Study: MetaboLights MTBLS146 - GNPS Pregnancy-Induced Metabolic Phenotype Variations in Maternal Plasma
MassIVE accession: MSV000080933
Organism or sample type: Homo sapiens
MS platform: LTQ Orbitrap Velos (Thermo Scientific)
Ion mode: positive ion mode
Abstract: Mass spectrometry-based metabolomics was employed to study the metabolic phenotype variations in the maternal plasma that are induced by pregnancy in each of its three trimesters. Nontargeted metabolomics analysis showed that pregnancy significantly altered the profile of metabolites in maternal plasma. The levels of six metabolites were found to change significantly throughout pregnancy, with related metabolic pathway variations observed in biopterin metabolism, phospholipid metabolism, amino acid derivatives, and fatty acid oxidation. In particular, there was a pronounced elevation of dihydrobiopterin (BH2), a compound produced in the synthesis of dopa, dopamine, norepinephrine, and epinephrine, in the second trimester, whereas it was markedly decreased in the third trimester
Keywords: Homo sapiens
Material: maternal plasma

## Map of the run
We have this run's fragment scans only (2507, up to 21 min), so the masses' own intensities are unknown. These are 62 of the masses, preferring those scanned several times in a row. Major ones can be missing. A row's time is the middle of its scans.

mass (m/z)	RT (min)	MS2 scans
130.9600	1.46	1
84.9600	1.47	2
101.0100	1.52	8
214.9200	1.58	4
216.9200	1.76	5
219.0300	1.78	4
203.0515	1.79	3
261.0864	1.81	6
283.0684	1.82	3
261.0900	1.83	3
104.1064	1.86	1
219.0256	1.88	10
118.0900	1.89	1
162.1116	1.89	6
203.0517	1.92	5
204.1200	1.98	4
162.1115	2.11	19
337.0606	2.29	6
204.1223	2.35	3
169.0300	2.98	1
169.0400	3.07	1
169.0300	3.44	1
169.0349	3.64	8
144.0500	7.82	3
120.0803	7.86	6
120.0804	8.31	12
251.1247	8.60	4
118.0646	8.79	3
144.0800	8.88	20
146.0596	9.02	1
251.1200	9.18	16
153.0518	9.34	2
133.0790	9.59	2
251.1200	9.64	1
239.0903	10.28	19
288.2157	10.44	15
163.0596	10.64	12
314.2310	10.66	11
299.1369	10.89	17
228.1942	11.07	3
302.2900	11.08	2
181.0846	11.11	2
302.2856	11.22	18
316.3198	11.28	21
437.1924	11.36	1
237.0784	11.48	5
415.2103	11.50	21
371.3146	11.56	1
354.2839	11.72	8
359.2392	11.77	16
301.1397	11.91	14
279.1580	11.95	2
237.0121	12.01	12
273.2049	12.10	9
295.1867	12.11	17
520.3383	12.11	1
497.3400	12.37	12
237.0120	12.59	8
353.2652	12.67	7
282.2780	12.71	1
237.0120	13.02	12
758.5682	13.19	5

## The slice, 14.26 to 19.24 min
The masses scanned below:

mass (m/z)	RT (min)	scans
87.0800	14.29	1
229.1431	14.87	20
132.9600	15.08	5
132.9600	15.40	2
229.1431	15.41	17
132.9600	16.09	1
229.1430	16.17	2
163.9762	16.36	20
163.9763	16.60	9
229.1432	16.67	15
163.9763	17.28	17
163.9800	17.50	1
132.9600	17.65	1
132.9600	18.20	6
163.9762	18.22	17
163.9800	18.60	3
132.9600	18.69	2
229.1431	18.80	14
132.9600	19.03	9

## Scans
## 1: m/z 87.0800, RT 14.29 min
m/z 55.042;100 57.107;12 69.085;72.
Ion formula probably C5H11O+. This scan alone may not settle the call. Much of the strong signal is not assigned to this ion.

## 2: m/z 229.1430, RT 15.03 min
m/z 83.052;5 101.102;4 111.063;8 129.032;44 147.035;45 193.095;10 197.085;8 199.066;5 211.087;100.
Ion formula probably C12H21O4+. This scan alone may not settle the call. Much of the strong signal is not assigned to this ion.

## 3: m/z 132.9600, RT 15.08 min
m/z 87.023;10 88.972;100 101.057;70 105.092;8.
Likely inorganic or metal-containing ion. This scan alone may not settle the call.

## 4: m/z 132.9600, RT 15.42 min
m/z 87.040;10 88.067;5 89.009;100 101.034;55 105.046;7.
Likely inorganic or metal-containing ion. This scan alone may not settle the call.

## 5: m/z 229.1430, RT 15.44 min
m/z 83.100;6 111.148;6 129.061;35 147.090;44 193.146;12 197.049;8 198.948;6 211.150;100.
Ion formula probably C12H21O4+. This scan alone may not settle the call. Much of the strong signal is not assigned to this ion.

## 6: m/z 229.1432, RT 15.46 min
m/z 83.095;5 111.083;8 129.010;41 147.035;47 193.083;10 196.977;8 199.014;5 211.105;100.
Ion formula probably C12H21O4+. This scan alone may not settle the call. Much of the strong signal is not assigned to this ion.

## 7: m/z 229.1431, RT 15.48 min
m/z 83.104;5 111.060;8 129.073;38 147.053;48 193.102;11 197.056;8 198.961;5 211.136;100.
Ion formula probably C12H21O4+. This scan alone may not settle the call.

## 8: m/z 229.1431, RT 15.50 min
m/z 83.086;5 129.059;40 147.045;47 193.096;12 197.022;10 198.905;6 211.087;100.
Ion formula probably C12H21O4+. This scan alone may not settle the call. Much of the strong signal is not assigned to this ion.

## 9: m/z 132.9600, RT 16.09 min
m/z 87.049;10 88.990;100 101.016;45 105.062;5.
Likely inorganic or metal-containing ion. This scan alone may not settle the call.

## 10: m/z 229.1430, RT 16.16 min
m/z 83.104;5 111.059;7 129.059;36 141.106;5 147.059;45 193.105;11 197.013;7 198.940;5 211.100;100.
Ion formula probably C12H21O4+. This scan alone may not settle the call. Much of the strong signal is not assigned to this ion.

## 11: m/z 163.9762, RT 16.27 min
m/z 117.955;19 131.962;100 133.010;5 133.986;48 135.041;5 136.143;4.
Reads as iron adduct ion (FeC3H8O4+). This scan alone may not settle the call.

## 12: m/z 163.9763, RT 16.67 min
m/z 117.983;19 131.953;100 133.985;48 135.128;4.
Likely inorganic or metal-containing ion.

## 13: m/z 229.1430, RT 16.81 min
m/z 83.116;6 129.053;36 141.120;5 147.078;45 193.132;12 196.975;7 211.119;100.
Ion formula probably C12H21O4+. This scan alone may not settle the call. Much of the strong signal is not assigned to this ion.

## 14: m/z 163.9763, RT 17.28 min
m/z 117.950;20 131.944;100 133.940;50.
Likely inorganic or metal-containing ion. This scan alone may not settle the call.

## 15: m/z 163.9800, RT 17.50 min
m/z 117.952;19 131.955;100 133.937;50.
Reads as iron adduct ion (FeC6H6NO+). This scan alone may not settle the call.

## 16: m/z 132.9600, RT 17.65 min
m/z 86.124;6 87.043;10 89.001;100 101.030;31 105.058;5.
Likely inorganic or metal-containing ion. This scan alone may not settle the call.

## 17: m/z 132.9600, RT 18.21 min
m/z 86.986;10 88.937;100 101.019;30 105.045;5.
Likely inorganic or metal-containing ion. This scan alone may not settle the call.

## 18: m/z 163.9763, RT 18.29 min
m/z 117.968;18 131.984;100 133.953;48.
Reads as nickel adduct ion (NiC7H6O+).

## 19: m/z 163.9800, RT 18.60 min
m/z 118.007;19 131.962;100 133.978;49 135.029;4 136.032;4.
Likely inorganic or metal-containing ion. This scan alone may not settle the call.

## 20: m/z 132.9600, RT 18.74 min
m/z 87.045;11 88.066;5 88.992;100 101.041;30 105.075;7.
Likely inorganic or metal-containing ion. This scan alone may not settle the call.

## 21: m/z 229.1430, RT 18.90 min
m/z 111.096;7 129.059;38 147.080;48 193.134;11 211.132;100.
Ion formula probably C12H21O4+.
Peak formulas, by exact mass: 147.080 C10H11O+; 211.132 C12H19O3+
Possible structures for C12H20O4 [M+H]+ (probability): 0.14 7,8,15,16-tetraoxadispiro[5.2.59.26]hexadecane, C1CCC2(CC1)OOC1(CCCCC1)OO2; 0.86 something else

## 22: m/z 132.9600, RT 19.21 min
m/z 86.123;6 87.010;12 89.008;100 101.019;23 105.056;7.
Likely inorganic or metal-containing ion. This scan alone may not settle the call.

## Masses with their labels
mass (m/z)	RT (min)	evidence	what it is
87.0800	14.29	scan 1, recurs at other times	tentatively C5H11O+ (the spectrum may be mixed) (perhaps background, or a peak's tail)
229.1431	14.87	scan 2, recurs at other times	tentatively C12H21O4+ (the spectrum may be mixed) (perhaps background, or a peak's tail)
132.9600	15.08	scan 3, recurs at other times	probably an inorganic or metal-containing ion (perhaps background, or a peak's tail)
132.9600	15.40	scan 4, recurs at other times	probably an inorganic or metal-containing ion (perhaps background, or a peak's tail)
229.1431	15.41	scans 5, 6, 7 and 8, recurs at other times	tentatively C12H21O4+ (the spectrum may be mixed) (perhaps background, or a peak's tail)
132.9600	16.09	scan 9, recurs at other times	probably an inorganic or metal-containing ion (perhaps background, or a peak's tail)
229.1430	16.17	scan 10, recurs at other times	tentatively C12H21O4+ (the spectrum may be mixed) (perhaps background, or a peak's tail)
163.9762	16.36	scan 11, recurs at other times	probably an iron adduct ion (perhaps background, or a peak's tail)
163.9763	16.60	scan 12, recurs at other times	probably an inorganic or metal-containing ion (perhaps background, or a peak's tail)
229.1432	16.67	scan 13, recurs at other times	tentatively C12H21O4+ (the spectrum may be mixed) (perhaps background, or a peak's tail)
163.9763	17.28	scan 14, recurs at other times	probably an inorganic or metal-containing ion (perhaps background, or a peak's tail)
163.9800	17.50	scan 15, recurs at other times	probably an iron adduct ion (perhaps background, or a peak's tail)
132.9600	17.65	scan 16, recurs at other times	probably an inorganic or metal-containing ion (perhaps background, or a peak's tail)
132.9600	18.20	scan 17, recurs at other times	probably an inorganic or metal-containing ion (perhaps background, or a peak's tail)
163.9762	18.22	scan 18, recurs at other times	probably a nickel adduct ion (perhaps background, or a peak's tail)
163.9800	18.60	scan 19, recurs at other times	probably an inorganic or metal-containing ion (perhaps background, or a peak's tail)
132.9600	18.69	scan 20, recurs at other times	probably an inorganic or metal-containing ion (perhaps background, or a peak's tail)
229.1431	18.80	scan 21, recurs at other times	tentatively C12H21O4+ (perhaps background, or a peak's tail)
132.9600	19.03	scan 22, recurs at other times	probably an inorganic or metal-containing ion (perhaps background, or a peak's tail)